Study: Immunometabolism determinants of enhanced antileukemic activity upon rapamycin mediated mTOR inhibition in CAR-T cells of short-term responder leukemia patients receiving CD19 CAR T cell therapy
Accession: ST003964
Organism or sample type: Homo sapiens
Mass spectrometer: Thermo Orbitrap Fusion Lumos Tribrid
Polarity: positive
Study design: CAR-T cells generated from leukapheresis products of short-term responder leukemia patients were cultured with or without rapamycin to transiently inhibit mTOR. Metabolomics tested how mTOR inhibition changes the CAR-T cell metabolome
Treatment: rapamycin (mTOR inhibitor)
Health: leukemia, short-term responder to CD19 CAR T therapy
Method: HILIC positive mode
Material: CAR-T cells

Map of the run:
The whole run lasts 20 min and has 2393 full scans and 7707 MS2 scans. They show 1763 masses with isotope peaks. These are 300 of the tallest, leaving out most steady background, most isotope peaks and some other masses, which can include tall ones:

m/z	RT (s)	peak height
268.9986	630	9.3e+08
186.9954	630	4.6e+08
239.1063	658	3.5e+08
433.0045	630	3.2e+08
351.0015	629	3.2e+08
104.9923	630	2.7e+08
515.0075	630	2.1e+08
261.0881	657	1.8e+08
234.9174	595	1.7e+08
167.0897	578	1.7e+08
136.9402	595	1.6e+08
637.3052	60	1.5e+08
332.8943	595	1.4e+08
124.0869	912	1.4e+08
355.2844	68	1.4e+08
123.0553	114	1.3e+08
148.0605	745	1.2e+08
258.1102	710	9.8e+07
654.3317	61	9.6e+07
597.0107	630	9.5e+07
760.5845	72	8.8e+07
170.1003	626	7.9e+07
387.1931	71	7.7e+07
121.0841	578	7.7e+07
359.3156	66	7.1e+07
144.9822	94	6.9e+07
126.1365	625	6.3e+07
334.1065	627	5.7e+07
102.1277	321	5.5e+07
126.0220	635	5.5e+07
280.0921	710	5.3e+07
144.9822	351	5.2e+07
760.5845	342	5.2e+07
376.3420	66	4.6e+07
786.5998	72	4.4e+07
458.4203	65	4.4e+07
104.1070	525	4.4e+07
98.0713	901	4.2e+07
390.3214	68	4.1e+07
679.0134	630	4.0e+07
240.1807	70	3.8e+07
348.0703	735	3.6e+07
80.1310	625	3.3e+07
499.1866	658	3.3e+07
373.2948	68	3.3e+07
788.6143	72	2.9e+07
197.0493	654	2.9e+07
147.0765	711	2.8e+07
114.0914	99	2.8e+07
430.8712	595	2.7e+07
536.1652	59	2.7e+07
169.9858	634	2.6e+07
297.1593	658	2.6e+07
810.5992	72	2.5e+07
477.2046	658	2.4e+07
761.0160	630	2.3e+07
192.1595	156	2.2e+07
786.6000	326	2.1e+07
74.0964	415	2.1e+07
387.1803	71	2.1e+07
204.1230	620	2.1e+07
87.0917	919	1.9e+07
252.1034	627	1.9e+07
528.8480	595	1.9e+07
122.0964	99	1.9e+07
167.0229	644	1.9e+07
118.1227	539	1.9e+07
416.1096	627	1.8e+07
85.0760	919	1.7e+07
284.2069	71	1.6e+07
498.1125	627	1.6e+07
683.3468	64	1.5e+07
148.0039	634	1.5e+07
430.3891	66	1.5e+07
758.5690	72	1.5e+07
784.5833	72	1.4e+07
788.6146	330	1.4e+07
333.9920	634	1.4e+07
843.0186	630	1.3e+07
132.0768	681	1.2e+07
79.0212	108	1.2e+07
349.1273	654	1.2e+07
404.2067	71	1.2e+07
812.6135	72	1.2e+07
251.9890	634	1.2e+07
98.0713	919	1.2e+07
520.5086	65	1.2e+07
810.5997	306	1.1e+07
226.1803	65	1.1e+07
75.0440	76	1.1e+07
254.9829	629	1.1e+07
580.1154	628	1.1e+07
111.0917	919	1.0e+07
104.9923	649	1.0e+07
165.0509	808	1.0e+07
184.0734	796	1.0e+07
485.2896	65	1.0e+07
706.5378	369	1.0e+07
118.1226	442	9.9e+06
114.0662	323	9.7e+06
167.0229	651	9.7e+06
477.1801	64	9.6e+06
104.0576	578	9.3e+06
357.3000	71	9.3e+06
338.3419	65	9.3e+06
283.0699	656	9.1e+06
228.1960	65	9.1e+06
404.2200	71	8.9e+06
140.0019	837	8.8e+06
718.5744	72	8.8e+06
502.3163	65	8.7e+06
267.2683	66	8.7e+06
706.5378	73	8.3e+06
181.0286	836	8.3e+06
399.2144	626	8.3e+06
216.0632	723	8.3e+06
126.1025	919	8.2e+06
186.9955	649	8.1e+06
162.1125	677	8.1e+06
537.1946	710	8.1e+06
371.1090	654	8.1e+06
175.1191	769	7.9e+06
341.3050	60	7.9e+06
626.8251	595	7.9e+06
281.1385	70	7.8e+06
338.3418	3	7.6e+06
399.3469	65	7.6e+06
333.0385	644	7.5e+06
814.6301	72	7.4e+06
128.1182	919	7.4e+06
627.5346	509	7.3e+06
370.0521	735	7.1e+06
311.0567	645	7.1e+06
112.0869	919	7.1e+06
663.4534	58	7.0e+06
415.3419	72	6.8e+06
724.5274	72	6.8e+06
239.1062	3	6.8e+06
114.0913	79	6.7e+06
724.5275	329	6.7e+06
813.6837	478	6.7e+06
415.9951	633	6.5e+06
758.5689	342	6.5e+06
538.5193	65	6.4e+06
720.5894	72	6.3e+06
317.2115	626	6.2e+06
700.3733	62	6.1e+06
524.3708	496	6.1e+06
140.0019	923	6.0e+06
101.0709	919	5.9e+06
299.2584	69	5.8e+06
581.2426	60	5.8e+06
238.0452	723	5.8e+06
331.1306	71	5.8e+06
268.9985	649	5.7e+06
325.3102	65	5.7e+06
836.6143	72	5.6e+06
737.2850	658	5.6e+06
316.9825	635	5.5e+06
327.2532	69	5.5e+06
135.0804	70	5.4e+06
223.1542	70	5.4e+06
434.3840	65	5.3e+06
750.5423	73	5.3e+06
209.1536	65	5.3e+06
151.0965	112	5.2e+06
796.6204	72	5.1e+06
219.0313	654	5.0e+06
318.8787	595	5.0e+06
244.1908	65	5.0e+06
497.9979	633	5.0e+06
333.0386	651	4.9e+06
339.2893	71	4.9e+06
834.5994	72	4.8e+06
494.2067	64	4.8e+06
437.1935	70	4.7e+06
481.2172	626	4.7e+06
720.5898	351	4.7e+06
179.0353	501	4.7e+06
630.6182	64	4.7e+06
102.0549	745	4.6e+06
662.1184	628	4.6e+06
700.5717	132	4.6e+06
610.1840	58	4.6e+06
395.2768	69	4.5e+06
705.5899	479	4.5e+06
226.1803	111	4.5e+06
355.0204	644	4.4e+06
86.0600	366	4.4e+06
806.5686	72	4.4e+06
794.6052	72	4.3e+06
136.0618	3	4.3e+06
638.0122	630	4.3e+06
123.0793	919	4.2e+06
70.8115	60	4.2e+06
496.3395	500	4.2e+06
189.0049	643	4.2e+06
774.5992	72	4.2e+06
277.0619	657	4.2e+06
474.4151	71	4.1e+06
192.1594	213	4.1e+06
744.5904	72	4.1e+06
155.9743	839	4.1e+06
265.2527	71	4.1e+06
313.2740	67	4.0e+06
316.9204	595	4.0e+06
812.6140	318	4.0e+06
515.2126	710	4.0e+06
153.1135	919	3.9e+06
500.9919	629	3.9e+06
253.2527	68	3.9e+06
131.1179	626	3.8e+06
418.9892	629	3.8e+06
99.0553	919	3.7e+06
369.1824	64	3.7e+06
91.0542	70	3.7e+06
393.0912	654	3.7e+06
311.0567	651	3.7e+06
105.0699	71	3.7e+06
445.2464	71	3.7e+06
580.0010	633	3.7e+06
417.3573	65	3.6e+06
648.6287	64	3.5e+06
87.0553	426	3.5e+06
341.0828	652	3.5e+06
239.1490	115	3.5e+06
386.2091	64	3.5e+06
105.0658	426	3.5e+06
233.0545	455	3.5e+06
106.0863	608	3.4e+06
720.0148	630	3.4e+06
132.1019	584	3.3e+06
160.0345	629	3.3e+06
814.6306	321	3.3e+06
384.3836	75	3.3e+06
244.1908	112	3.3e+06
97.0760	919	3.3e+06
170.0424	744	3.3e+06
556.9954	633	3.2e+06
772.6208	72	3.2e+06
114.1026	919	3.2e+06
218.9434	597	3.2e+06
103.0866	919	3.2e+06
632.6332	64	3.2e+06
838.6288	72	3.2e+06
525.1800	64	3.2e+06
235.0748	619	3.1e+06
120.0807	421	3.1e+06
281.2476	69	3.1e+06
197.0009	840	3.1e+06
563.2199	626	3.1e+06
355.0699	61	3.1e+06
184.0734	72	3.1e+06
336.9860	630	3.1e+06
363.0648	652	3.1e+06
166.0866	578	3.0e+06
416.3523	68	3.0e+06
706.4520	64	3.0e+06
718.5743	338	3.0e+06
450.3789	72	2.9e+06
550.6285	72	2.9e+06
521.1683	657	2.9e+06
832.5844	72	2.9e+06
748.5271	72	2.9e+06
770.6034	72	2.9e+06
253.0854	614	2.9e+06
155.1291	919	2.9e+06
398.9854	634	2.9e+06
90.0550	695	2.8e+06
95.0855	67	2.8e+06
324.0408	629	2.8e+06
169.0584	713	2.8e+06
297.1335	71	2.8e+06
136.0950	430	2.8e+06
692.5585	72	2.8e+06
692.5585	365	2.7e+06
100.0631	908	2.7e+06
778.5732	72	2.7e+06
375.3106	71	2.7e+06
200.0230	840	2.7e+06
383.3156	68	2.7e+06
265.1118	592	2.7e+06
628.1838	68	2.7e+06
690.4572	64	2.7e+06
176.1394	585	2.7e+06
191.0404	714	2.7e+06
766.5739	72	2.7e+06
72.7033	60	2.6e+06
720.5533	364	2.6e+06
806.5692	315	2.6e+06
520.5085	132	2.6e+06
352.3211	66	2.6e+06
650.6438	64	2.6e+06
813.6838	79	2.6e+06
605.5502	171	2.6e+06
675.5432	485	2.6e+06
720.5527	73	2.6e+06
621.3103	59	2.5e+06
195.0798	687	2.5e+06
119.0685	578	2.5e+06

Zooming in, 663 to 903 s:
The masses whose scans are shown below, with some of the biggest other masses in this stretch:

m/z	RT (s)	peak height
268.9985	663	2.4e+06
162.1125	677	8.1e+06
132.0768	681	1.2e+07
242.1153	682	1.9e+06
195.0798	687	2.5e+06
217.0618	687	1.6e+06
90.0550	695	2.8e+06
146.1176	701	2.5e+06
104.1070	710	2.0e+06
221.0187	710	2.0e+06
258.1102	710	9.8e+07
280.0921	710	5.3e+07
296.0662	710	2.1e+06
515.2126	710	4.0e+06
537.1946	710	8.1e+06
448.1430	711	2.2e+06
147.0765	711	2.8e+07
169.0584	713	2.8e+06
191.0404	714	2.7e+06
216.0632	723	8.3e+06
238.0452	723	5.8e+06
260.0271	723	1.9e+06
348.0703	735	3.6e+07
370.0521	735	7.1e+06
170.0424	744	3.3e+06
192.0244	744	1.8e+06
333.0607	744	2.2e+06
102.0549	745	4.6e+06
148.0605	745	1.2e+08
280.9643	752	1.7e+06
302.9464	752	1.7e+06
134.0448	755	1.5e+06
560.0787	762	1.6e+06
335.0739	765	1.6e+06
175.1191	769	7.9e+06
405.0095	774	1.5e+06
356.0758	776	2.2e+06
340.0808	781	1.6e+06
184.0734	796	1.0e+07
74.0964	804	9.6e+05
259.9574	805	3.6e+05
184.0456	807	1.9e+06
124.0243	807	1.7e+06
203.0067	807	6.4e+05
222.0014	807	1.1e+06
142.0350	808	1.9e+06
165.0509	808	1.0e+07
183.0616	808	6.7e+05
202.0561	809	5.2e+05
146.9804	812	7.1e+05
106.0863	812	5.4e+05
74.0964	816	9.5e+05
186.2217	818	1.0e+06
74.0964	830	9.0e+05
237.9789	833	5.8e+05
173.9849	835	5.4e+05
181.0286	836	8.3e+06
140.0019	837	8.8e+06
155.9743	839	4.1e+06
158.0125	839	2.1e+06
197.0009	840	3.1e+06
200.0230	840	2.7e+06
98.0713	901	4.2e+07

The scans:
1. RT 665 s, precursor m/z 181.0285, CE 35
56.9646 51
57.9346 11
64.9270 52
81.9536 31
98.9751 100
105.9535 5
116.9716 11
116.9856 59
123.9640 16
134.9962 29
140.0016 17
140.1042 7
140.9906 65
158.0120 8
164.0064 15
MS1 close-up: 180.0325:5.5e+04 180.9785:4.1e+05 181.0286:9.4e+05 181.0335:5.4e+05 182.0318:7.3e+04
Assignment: Reads as inorganic or metal-containing ion. Estimated probability 0.80. The spectrum may be mixed.

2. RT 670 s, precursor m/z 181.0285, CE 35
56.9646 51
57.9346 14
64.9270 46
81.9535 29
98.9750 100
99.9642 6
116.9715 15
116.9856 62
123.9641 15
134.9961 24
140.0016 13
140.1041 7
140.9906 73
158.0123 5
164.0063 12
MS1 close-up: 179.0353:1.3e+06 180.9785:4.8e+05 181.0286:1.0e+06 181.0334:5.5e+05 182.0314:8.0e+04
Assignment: Reads as inorganic or metal-containing ion. Estimated probability 0.80. The spectrum may be mixed.

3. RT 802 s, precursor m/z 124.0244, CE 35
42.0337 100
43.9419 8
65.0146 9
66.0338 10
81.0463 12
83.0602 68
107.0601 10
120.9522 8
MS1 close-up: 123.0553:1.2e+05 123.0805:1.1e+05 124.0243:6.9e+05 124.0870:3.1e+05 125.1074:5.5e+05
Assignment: No formula scored well. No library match.

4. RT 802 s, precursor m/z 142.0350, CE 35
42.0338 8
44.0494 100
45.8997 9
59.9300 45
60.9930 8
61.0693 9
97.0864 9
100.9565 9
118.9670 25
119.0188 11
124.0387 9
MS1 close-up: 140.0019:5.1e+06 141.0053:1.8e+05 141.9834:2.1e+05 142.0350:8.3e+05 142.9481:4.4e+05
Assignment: No formula scored well. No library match.

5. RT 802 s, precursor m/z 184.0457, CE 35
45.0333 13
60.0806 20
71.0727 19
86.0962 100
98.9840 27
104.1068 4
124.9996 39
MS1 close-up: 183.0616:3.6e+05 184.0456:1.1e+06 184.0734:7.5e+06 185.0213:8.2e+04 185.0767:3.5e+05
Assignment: No formula scored well. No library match. The spectrum may be mixed.

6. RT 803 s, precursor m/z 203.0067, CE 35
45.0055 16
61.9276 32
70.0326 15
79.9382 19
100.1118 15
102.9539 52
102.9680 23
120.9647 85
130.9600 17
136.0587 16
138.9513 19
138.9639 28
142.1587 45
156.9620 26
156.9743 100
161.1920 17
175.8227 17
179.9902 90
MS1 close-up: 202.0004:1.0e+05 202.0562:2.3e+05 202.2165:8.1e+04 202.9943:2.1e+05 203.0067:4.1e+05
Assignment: Reads as inorganic or metal-containing ion. Estimated probability 0.80.

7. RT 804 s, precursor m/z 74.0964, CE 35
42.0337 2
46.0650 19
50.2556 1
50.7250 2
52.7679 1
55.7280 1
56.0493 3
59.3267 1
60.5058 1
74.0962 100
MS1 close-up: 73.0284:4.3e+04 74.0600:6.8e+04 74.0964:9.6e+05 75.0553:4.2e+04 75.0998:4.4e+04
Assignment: Ion formula C4H12N+; adduct and structure open. Estimated probability 1.00. Class: Organonitrogen compounds. Possibly formed in the source.
Peak assignments:
- 46.0650 C2H8N+ (loss of C2H4)
- 74.0962 C4H12N+ (precursor)

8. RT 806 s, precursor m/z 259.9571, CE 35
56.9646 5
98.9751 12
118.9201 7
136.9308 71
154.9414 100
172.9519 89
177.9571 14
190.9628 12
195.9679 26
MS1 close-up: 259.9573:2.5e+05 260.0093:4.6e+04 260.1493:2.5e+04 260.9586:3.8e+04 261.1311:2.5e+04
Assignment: Reads as inorganic or metal-containing ion. Estimated probability 0.80.

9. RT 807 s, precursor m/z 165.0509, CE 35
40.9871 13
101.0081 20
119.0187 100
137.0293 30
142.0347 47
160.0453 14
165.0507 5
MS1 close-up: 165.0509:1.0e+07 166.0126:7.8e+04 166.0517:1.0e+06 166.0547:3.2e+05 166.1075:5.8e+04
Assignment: Probably not a sample metabolite as such: magnesium adduct ion, MgC6H9N2O2+. Estimated probability 0.76.

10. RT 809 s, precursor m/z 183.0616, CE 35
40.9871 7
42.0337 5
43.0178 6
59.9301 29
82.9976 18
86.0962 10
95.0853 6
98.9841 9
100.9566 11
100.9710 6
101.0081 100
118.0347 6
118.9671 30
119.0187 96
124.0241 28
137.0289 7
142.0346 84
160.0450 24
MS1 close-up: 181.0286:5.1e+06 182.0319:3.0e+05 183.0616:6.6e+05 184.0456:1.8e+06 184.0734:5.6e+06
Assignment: Small ions: 43.0178 C2H3O+. No formula scored well. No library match.

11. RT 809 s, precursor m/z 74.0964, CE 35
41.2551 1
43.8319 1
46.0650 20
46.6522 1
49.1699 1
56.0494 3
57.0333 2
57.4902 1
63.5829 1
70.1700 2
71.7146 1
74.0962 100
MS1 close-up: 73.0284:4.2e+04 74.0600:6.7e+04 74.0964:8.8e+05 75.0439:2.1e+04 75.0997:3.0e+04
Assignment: Ion formula C4H12N+; adduct and structure open. Estimated probability 1.00. Class: Organonitrogen compounds. Possibly formed in the source.
Peak assignments:
- 46.0650 C2H8N+ (loss of C2H4)
- 74.0962 C4H12N+ (precursor)

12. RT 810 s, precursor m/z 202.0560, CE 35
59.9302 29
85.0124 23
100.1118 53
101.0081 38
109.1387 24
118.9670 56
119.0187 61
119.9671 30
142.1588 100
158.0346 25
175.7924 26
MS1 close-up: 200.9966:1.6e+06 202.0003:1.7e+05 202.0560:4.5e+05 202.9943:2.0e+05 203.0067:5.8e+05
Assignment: No formula scored well. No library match.

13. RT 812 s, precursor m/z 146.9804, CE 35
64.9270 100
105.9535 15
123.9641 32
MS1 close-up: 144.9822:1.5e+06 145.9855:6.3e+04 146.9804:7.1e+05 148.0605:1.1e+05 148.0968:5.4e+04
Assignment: Reads as inorganic or metal-containing ion. Estimated probability 0.80.

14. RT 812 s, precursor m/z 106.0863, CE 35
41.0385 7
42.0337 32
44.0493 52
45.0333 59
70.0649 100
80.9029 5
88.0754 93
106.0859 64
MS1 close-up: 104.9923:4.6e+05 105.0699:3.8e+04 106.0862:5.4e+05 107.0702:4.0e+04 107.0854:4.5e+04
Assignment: C4H11NO2, seen as [M+H]+. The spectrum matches Diethanolamine, C(CO)NCCO (MSI level 2). Class: Organonitrogen compounds.
Peak assignments:
- 41.0385 C3H5+
- 42.0337 C2H4N+
- 44.0493 C2H6N+ (loss of C2H6O2)
- 45.0333 C2H5O+ (loss of C2H7NO)
- 70.0649 C4H8N+ (loss of 2 H2O)
- 88.0754 C4H10NO+ (loss of H2O)
- 106.0859 C4H12NO2+ (precursor)

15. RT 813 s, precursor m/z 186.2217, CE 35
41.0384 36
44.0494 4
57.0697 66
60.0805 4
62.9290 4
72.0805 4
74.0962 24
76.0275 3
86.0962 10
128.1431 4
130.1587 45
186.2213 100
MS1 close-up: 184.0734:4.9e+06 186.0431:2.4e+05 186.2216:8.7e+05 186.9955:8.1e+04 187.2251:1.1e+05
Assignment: [M+H]+ of C12H27N. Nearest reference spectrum Tributylamine, CCCCN(CCCC)CCCC; the fit is partial, so an isomer is as likely.
Peak assignments:
- 57.0697 C4H9+ (loss of C8H19N)
- 72.0805 C4H10N+ (loss of C8H18)
- 74.0962 C4H12N+ (loss of C8H16)
- 86.0962 C5H12N+ (loss of C7H16)
- 128.1431 C8H18N+ (loss of C4H10)
- 130.1587 C8H20N+ (loss of C4H8)
- 186.2213 C12H28N+ (precursor)

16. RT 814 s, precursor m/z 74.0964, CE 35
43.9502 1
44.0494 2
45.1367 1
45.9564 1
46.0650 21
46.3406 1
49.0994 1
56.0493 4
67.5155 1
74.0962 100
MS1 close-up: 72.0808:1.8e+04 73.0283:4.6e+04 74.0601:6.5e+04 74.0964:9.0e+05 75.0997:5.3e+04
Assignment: Ion formula C4H12N+; adduct and structure open. Estimated probability 1.00. Class: Organonitrogen compounds. Possibly formed in the source.
Peak assignments:
- 44.0494 C2H6N+ (loss of C2H6)
- 46.0650 C2H8N+ (loss of C2H4)
- 74.0962 C4H12N+ (precursor)

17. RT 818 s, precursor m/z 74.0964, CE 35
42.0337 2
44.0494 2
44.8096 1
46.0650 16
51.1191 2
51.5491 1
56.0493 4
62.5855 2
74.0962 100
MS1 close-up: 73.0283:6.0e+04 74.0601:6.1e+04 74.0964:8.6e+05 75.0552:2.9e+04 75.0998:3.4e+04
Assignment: Ion formula C4H12N+; adduct and structure open. Estimated probability 1.00. Class: Organonitrogen compounds. Possibly formed in the source.
Peak assignments:
- 44.0494 C2H6N+ (loss of C2H6)
- 46.0650 C2H8N+ (loss of C2H4)
- 74.0962 C4H12N+ (precursor)

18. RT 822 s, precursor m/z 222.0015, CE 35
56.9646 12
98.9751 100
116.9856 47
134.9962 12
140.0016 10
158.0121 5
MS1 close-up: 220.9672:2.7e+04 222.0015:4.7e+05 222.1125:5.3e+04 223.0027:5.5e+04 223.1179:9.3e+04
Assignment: Reads as inorganic or metal-containing ion. Estimated probability 0.80.

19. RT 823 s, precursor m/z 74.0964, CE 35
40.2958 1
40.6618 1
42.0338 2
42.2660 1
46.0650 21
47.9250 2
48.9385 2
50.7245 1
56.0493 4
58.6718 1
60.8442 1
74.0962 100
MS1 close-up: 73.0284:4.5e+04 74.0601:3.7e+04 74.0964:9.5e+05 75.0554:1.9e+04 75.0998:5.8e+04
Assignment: Ion formula C4H12N+; adduct and structure open. Estimated probability 1.00. Class: Organonitrogen compounds. Possibly formed in the source.
Peak assignments:
- 46.0650 C2H8N+ (loss of C2H4)
- 74.0962 C4H12N+ (precursor)

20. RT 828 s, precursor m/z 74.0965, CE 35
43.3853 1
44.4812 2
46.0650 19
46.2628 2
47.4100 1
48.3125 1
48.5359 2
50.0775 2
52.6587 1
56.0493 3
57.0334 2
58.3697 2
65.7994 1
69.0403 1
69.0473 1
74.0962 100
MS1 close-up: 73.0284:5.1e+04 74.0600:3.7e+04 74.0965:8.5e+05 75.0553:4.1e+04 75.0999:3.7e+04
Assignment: Ion formula C4H12N+; adduct and structure open. Estimated probability 1.00. Class: Organonitrogen compounds. Possibly formed in the source.
Peak assignments:
- 46.0650 C2H8N+ (loss of C2H4)
- 74.0962 C4H12N+ (precursor)

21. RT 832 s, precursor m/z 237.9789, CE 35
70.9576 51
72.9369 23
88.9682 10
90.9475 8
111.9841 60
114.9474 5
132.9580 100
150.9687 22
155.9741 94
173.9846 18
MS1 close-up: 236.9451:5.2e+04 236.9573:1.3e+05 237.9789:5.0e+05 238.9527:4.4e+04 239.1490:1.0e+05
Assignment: Reads as inorganic or metal-containing ion. Estimated probability 0.80.

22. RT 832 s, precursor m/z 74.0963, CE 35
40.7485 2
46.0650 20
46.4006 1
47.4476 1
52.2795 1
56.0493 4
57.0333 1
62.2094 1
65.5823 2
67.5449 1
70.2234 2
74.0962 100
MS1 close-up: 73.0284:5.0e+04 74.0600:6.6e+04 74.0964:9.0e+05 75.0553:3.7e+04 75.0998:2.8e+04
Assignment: Ion formula C4H12N+; adduct and structure open. Estimated probability 1.00. Class: Organonitrogen compounds. Possibly formed in the source.
Peak assignments:
- 46.0650 C2H8N+ (loss of C2H4)
- 74.0962 C4H12N+ (precursor)

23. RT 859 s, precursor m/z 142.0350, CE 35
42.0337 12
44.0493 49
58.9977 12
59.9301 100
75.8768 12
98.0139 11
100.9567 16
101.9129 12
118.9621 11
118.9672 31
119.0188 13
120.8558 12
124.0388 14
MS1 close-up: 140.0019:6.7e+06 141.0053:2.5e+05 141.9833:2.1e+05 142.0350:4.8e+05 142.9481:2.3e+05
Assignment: No formula scored well. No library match.

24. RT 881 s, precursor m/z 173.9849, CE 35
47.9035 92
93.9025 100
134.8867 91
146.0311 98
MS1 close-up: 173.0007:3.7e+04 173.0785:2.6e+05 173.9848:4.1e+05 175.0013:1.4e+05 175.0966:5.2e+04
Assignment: Reads as inorganic or metal-containing ion. Estimated probability 0.65.

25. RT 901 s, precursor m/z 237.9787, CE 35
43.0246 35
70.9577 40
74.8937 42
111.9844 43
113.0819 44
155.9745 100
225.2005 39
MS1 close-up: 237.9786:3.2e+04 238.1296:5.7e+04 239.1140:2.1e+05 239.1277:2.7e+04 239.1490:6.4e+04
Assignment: Reads as inorganic or metal-containing ion. Estimated probability 0.65. The spectrum may be mixed.

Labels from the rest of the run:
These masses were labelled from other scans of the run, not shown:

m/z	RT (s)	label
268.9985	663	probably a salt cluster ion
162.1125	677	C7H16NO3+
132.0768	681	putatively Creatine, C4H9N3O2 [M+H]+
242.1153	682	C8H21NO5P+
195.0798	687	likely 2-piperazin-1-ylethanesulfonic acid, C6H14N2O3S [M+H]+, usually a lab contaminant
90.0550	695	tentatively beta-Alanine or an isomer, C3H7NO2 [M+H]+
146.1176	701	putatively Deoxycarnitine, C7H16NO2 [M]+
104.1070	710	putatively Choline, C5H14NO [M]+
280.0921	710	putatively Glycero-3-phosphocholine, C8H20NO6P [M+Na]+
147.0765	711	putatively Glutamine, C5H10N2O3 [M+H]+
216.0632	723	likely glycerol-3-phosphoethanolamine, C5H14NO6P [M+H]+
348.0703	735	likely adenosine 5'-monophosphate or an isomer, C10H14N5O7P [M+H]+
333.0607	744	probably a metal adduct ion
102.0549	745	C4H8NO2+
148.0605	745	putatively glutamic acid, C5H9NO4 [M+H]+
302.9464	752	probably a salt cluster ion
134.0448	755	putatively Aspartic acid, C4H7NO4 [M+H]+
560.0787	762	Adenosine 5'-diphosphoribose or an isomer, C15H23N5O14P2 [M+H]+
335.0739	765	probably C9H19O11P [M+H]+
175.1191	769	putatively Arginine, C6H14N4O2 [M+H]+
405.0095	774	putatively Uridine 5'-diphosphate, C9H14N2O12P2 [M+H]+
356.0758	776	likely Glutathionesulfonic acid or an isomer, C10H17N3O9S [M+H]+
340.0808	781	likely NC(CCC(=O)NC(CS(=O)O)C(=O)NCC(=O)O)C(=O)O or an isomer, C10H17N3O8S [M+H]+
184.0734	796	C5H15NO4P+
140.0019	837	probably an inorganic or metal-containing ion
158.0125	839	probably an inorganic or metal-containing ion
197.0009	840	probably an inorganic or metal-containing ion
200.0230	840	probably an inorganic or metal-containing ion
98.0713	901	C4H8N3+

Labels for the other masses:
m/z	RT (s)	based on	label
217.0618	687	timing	probably [M+Na]+ of the molecule that gives 195.0798 (likely 2-piperazin-1-ylethanesulfonic acid), usually a lab contaminant
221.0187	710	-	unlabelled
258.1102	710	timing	probably [M+H]+ of the molecule that gives 280.0921 (putatively Glycero-3-phosphocholine)
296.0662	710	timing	probably [M+K]+ of the molecule that gives 280.0921 (putatively Glycero-3-phosphocholine)
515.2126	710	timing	probably [2M+H]+ of the molecule that gives 280.0921 (putatively Glycero-3-phosphocholine)
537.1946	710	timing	probably [2M+Na]+ of the molecule that gives 280.0921 (putatively Glycero-3-phosphocholine)
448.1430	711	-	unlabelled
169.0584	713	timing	probably [M+Na]+ of the molecule that gives 147.0765 (putatively Glutamine)
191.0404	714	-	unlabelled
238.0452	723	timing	probably [M+Na]+ of the molecule that gives 216.0632 (likely glycerol-3-phosphoethanolamine)
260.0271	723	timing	probably [M+2Na-H]+ of the molecule that gives 216.0632 (likely glycerol-3-phosphoethanolamine)
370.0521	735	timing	probably [M+Na]+ of the molecule that gives 348.0703 (likely adenosine 5'-monophosphate or an isomer)
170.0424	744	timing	probably [M+Na]+ of the molecule that gives 148.0605 (putatively glutamic acid)
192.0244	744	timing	probably [M+2Na-H]+ of the molecule that gives 148.0605 (putatively glutamic acid)
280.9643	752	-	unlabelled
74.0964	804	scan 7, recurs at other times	C4H12N+ (perhaps background, or a peak's tail)
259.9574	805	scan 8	probably an inorganic or metal-containing ion
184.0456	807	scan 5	unlabelled
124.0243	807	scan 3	unlabelled
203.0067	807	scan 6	probably an inorganic or metal-containing ion
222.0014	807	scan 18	probably an inorganic or metal-containing ion
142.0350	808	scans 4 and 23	unlabelled
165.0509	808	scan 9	probably a magnesium adduct ion
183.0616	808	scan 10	unlabelled
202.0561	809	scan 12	unlabelled
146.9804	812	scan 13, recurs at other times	probably an inorganic or metal-containing ion (perhaps background, or a peak's tail)
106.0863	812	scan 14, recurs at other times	putatively Diethanolamine, C4H11NO2 [M+H]+, usually a lab contaminant (perhaps background, or a peak's tail)
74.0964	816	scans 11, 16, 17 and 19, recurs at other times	C4H12N+ (perhaps background, or a peak's tail)
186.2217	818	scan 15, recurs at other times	tentatively Tributylamine or an isomer, C12H27N [M+H]+, usually a lab contaminant (perhaps background, or a peak's tail)
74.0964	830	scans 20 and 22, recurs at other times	C4H12N+ (perhaps background, or a peak's tail)
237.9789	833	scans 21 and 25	probably an inorganic or metal-containing ion
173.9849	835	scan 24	probably an inorganic or metal-containing ion
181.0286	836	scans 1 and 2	probably an inorganic or metal-containing ion
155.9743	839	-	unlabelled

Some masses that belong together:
- At 687 s, 2 masses probably come from one molecule, likely 2-piperazin-1-ylethanesulfonic acid (C6H14N2O3S), usually a lab contaminant: 195.0798 [M+H]+ and 217.0618 [M+Na]+.
- At 710 s, 5 masses probably come from one molecule, putatively Glycero-3-phosphocholine (C8H20NO6P): 280.0921 [M+Na]+, 258.1102 [M+H]+, 296.0662 [M+K]+, 515.2126 [2M+H]+ and 537.1946 [2M+Na]+.
- At 711 s, 2 masses probably come from one molecule, putatively Glutamine (C5H10N2O3): 147.0765 [M+H]+ and 169.0584 [M+Na]+.
- At 723 s, 3 masses probably come from one molecule, likely glycerol-3-phosphoethanolamine (C5H14NO6P): 216.0632 [M+H]+, 238.0452 [M+Na]+ and 260.0271 [M+2Na-H]+.
- At 735 s, 2 masses probably come from one molecule, likely adenosine 5'-monophosphate or an isomer (C10H14N5O7P): 348.0703 [M+H]+ and 370.0521 [M+Na]+.
- At 745 s, 3 masses probably come from one molecule, putatively glutamic acid (C5H9NO4): 148.0605 [M+H]+, 170.0424 [M+Na]+ and 192.0244 [M+2Na-H]+.